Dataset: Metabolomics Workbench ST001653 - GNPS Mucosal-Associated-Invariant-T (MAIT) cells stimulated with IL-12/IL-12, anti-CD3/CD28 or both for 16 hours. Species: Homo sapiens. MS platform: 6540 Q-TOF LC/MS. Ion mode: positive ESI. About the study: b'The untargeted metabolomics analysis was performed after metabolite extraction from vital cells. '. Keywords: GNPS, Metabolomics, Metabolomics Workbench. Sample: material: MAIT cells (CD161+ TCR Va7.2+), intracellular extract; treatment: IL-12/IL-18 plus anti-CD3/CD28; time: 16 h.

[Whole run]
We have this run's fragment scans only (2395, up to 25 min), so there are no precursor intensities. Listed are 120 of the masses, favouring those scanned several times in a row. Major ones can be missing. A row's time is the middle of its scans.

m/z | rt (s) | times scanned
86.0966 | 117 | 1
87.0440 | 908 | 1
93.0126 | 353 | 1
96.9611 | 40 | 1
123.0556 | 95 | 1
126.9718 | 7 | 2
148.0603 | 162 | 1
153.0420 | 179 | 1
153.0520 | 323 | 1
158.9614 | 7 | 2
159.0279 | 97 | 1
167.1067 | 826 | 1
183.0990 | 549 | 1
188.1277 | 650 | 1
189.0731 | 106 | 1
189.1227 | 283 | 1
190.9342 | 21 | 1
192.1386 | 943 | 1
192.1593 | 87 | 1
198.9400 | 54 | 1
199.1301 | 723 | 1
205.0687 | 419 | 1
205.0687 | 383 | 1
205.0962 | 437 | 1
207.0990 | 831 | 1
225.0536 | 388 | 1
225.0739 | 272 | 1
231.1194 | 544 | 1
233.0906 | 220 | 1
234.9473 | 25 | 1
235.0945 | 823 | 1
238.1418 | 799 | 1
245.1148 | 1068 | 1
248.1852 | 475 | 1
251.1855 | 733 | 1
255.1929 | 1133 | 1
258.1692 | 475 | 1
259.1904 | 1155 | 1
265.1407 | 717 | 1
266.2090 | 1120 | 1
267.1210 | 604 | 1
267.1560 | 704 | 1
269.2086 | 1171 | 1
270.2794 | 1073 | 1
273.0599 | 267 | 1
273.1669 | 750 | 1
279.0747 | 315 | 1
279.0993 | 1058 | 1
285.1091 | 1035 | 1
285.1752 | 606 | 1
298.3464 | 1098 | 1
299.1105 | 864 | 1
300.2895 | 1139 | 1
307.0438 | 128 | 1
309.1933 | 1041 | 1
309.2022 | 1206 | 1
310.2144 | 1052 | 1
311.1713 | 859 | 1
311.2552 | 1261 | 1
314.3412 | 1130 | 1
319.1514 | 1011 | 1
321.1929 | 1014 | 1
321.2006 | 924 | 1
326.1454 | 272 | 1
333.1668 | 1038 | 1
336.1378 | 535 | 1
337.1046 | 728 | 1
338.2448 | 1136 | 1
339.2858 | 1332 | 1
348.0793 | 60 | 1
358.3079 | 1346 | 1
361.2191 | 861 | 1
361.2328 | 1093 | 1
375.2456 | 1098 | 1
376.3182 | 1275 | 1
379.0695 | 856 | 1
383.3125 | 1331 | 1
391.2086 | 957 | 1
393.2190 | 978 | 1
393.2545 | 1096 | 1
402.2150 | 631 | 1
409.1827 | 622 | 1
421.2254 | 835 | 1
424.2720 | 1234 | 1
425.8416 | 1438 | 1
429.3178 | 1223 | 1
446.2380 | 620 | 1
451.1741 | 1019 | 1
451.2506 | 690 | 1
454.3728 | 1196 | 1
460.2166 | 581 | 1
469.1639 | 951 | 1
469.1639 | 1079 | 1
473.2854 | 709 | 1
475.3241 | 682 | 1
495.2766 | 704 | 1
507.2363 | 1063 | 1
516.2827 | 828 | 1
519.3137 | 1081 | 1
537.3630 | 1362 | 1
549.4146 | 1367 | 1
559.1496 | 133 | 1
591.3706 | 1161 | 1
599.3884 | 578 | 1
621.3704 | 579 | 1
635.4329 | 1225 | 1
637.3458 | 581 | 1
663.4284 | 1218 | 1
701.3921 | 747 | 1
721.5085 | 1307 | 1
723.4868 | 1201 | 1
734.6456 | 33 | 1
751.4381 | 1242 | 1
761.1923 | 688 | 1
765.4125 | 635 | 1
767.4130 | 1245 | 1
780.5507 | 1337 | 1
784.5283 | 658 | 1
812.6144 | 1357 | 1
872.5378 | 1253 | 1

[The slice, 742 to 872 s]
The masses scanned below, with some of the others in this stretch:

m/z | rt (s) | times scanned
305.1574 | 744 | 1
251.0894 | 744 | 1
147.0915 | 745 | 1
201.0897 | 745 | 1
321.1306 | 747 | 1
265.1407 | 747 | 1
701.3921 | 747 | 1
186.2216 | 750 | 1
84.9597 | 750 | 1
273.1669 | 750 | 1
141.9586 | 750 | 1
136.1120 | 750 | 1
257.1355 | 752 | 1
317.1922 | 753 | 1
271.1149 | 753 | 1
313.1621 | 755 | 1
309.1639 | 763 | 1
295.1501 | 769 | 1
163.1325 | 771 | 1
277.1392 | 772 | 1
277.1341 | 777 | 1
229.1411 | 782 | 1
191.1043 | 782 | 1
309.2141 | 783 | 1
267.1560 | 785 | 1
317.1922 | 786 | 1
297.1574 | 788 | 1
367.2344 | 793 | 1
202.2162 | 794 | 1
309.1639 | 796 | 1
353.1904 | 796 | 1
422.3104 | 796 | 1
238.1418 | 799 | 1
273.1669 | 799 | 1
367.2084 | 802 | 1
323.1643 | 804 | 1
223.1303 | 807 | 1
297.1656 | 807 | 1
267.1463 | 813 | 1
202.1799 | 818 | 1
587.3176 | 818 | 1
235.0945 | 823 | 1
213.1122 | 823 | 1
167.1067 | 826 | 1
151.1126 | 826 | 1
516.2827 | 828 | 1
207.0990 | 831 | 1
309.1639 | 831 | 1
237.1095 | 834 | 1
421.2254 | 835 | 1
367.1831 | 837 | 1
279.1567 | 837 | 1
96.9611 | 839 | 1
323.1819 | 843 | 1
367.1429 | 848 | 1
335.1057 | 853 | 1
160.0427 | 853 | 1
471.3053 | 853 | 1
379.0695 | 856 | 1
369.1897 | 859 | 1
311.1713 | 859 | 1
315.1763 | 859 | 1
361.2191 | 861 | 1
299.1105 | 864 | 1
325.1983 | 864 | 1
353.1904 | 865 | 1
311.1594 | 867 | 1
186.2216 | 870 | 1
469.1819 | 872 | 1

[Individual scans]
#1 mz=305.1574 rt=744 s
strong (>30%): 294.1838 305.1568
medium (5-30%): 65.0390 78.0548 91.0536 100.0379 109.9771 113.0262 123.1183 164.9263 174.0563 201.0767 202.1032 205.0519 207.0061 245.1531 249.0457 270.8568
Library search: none. No confident formula. Fragments with one fitting formula: 91.0536 C7H7+, 78.0548 C2H8NO2+, 65.0390 C5H5+. Often a marker: 91.0536 (benzyl or tropylium); isomers are possible.

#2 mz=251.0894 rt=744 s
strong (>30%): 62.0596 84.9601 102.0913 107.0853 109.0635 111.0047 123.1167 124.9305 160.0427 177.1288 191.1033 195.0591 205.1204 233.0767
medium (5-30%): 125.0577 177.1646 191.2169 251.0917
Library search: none. No confident formula. Fragments with one fitting formula: 123.1167 C9H15+, 107.0853 C8H11+, 62.0596 C2H8NO+.

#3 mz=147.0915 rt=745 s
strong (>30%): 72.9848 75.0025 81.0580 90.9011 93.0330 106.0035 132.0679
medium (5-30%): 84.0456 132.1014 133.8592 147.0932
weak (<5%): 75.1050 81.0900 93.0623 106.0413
Likely formula C9H10N2 ([M+H]+, ion C9H11N2+). Much of the strong signal is not assigned to this ion.

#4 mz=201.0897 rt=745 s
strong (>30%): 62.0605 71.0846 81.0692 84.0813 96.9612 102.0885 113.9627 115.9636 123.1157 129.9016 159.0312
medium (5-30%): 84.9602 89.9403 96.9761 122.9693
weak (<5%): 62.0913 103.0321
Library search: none. No confident formula. Fragments with one fitting formula: 84.0813 C5H10N+, 81.0692 C6H9+, 62.0605 C2H8NO+. Often a marker: 84.0813 (lysine or pipecolate immonium); isomers are possible.

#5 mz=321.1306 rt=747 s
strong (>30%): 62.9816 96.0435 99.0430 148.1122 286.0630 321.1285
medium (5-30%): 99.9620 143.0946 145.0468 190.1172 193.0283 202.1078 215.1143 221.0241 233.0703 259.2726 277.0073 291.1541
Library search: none. No confident formula. Fragments with one fitting formula: 148.1122 C10H14N+.

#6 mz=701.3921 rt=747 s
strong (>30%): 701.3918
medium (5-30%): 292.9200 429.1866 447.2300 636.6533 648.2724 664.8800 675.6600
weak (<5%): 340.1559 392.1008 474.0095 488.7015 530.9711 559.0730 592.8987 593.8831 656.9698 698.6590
Tentative composition C30H62NaO16+. Another ion of the same compound would help confirm this.

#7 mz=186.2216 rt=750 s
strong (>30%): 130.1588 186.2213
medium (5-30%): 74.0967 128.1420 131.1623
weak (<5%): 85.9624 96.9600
Tentative composition C12H28N+. The call may need more than this one scan. (p = 0.76).
Peaks:
m/z 74.0967 C4H12N+
m/z 130.1588 C8H20N+
m/z 186.2213 C12H28N+ precursor

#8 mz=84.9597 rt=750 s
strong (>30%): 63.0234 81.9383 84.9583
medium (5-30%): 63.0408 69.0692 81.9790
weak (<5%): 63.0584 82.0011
Reads as inorganic or metal-containing ion. A better scan would help confirm this. (p = 0.78)

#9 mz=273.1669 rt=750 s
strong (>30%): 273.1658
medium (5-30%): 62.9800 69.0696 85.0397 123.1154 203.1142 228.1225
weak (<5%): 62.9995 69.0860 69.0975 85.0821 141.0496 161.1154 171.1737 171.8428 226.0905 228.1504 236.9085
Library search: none. No confident formula. Fragments with one fitting formula: 85.0397 C3H5N2O+, 69.0696 C5H9+.

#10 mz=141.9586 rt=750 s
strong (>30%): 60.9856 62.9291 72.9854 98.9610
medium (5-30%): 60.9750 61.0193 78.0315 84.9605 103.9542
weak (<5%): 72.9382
Reads as inorganic or metal-containing ion. (p = 0.65)

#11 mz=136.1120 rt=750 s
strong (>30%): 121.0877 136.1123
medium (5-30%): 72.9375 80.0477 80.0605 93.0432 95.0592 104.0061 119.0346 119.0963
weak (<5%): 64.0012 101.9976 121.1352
The ion is C9H14N+.

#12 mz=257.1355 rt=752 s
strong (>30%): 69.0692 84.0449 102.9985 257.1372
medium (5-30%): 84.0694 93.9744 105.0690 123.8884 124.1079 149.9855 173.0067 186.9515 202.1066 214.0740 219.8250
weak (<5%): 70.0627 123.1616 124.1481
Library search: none. No confident formula. Fragments with one fitting formula: 105.0690 C8H9+, 69.0692 C5H9+.

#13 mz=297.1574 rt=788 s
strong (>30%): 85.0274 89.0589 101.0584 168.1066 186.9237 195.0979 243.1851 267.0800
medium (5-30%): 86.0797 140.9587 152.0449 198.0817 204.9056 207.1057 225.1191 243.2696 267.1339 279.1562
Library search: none. No confident formula. Fragments with one fitting formula: 89.0589 C4H9O2+. Often a marker: 89.0589 (polyethylene glycol unit); isomers are possible.

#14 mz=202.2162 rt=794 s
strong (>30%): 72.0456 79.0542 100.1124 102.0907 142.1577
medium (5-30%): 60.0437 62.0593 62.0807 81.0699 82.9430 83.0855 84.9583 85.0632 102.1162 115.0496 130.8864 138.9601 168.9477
Likely formula C12H27NO ([M+H]+, ion C12H28NO+). (p = 0.90).
Peaks:
m/z 60.0437 C2H6NO+
m/z 62.0593 C2H8NO+
m/z 81.0699 C6H9+
m/z 83.0855 C6H11+
m/z 100.1124 C6H14N+
m/z 102.0907 C5H12NO+

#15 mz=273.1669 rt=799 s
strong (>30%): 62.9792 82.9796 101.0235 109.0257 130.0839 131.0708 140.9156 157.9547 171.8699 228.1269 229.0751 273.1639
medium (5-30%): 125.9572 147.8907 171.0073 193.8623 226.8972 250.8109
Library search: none. No confident formula.

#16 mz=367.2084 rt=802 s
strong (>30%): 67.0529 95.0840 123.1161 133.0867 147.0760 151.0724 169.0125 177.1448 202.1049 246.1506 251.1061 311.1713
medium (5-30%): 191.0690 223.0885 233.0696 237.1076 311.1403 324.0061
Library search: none. No confident formula. Fragments with one fitting formula: 147.0760 C5H11N2O3+, 133.0867 C6H13O3+, 123.1161 C9H15+. Often a marker: 133.0867 (polyethylene glycol unit); isomers are possible.

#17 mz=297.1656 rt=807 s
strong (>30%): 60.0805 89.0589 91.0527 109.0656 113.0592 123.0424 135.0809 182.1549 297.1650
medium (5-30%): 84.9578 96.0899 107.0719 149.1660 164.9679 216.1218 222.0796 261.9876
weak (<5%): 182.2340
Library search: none. Candidate ion formulas, none certain: C11H25N2O7+, score 0.08. Fragments with one fitting formula: 135.0809 C9H11O+, 109.0656 C7H9O+, 89.0589 C4H9O2+, 60.0805 C3H10N+. Often a marker: 89.0589 (polyethylene glycol unit); isomers are possible.

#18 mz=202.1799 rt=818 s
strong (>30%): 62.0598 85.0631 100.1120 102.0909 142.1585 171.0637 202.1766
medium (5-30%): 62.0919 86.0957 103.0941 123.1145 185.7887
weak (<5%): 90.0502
The ion is C11H24NO2+. (p = 0.99).
Possible structures for C11H23NO2 [M+H]+ (probability):
4-Hydroxy-1-(2-hydroxyethyl)-2,2,6,6-tetramethylpiperidine, CC1(C)CC(O)CC(C)(C)N1CCO (18%)
none of these (82%)
Peaks:
m/z 62.0598 C2H8NO+
m/z 86.0957 C5H12N+
m/z 100.1120 C6H14N+
m/z 102.0909 C5H12NO+
m/z 142.1585 C9H20N+

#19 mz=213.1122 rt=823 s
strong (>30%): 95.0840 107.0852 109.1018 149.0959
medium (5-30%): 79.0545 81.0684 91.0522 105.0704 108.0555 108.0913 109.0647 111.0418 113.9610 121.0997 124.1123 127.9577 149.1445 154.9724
The ion is C11H17O4+. (p = 0.98).
Peaks:
m/z 79.0545 C6H7+
m/z 105.0704 C8H9+
m/z 107.0852 C8H11+
m/z 109.0647 C7H9O+
m/z 109.1018 C8H13+
m/z 149.0959 C10H13O+

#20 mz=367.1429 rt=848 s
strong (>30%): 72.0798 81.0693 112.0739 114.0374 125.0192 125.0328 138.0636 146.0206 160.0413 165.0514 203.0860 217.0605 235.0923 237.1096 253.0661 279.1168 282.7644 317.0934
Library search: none. No confident formula. Fragments with one fitting formula: 81.0693 C6H9+.

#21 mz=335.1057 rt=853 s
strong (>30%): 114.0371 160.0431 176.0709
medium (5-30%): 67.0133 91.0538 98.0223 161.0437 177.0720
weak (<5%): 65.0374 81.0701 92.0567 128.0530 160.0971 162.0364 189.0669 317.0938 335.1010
Level 3: C16H18N2O4S | [M+H]+ | Penicillin G or isomer | CC1(C)SC2C(NC(=O)Cc3ccccc3)C(=O)N2C1C(=O)O. Belongs to Organic acids and derivatives > Carboxylic acids and derivatives.
Peaks:
m/z 91.0538 C7H7+
m/z 114.0371 C5H8NS+
m/z 160.0431 C6H10NO2S+
m/z 176.0709 C10H10NO2+
m/z 189.0669 C10H9N2O2+

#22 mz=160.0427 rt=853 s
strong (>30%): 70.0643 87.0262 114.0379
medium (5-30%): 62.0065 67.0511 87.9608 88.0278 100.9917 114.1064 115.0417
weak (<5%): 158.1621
The ion is C6H10NO2S+. (p = 0.99).
Peaks:
m/z 62.0065 CH4NS+
m/z 70.0643 C4H8N+
m/z 87.0262 C4H7S+
m/z 114.0379 C5H8NS+

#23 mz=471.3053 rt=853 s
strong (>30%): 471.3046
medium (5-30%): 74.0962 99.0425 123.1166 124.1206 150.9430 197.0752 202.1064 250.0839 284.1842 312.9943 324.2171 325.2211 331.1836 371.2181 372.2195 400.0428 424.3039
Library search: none. No confident formula. Fragments with one fitting formula: 123.1166 C9H15+, 74.0962 C4H12N+.

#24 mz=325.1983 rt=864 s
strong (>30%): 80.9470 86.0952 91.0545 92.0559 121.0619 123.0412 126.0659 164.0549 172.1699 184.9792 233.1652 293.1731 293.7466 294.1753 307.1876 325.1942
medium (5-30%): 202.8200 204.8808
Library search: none. No confident formula. Neutral losses: H2O to 307.1876, CH4O to 293.1731. Fragments with one fitting formula: 172.1699 C10H22NO+, 126.0659 C5H8N3O+, 91.0545 C7H7+. Often a marker: 91.0545 (benzyl or tropylium); isomers are possible.

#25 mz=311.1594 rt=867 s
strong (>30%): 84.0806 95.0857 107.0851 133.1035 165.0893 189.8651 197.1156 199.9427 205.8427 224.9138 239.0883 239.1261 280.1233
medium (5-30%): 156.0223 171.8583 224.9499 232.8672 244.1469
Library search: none. No confident formula. Fragments with one fitting formula: 107.0851 C8H11+, 95.0857 C7H11+, 84.0806 C5H10N+. Often a marker: 84.0806 (lysine or pipecolate immonium); isomers are possible.

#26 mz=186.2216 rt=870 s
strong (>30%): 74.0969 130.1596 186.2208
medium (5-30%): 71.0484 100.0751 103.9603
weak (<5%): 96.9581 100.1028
The ion is C12H28N+. (p = 1.00). Class: Organonitrogen compounds.
Peaks:
m/z 74.0969 C4H12N+
m/z 130.1596 C8H20N+
m/z 186.2208 C12H28N+ precursor

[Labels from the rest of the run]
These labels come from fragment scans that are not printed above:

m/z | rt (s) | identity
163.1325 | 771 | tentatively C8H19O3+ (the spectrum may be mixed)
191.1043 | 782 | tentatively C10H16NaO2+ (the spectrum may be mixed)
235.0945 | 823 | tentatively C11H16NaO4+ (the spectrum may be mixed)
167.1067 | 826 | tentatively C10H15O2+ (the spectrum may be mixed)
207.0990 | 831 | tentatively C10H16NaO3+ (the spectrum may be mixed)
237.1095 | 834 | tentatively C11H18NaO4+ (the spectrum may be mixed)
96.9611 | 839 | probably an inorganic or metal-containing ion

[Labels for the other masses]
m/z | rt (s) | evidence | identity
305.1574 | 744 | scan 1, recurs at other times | not assigned (perhaps background, or a peak's tail)
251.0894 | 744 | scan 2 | not assigned
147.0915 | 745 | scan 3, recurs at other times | probably C9H10N2 [M+H]+ (the spectrum may be mixed) (perhaps background, or a peak's tail)
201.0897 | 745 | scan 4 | not assigned
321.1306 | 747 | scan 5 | not assigned
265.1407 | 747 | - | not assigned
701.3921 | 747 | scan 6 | tentatively C30H62NaO16+
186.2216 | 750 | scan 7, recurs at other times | tentatively C12H28N+ (perhaps background, or a peak's tail)
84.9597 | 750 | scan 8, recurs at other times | probably an inorganic or metal-containing ion (perhaps background, or a peak's tail)
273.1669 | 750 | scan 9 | not assigned
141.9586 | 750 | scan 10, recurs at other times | probably an inorganic or metal-containing ion (perhaps background, or a peak's tail)
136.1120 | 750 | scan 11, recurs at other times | probably C9H14N+ (perhaps background, or a peak's tail)
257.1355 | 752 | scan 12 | not assigned
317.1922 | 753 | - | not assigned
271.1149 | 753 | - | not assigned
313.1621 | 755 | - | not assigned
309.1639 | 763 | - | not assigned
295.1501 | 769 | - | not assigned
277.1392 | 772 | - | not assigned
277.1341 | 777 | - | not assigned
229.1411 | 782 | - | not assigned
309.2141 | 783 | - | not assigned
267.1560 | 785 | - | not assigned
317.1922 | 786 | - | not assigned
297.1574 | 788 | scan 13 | not assigned
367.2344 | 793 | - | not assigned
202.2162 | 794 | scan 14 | probably C12H27NO [M+H]+
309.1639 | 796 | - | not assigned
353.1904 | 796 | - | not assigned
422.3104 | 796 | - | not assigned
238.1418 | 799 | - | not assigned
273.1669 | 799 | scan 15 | not assigned
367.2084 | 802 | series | probably a PEG-type polymer or detergent, one of a series 44.026 Da apart in neutral mass
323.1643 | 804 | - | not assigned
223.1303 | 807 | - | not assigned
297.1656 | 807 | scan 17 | not assigned
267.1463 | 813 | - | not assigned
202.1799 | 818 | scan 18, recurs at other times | C11H24NO2+ (perhaps background, or a peak's tail)
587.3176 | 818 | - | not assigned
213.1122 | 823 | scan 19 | C11H17O4+
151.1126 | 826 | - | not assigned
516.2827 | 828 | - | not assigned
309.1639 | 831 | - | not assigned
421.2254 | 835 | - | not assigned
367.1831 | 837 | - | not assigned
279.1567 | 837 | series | probably a PEG-type polymer or detergent, one of a series 44.026 Da apart in neutral mass
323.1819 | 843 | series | probably a PEG-type polymer or detergent, one of a series 44.026 Da apart in neutral mass
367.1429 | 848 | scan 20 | not assigned
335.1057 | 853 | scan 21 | tentatively Penicillin G or an isomer, C16H18N2O4S [M+H]+
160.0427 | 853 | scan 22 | C6H10NO2S+
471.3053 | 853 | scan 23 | not assigned
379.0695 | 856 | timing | probably [M+2Na-H]+ of the molecule that gives 335.1057 (tentatively Penicillin G or an isomer)
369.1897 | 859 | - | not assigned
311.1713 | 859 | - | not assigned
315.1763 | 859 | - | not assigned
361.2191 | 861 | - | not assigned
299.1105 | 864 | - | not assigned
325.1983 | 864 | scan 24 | not assigned
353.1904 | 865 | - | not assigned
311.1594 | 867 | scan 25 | not assigned
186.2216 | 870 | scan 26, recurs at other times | C12H28N+ (perhaps background, or a peak's tail)
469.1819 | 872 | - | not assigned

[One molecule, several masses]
- At 853 s, 2 masses probably come from one molecule, tentatively Penicillin G or an isomer (C16H18N2O4S): 335.1057 [M+H]+ and 379.0695 [M+2Na-H]+.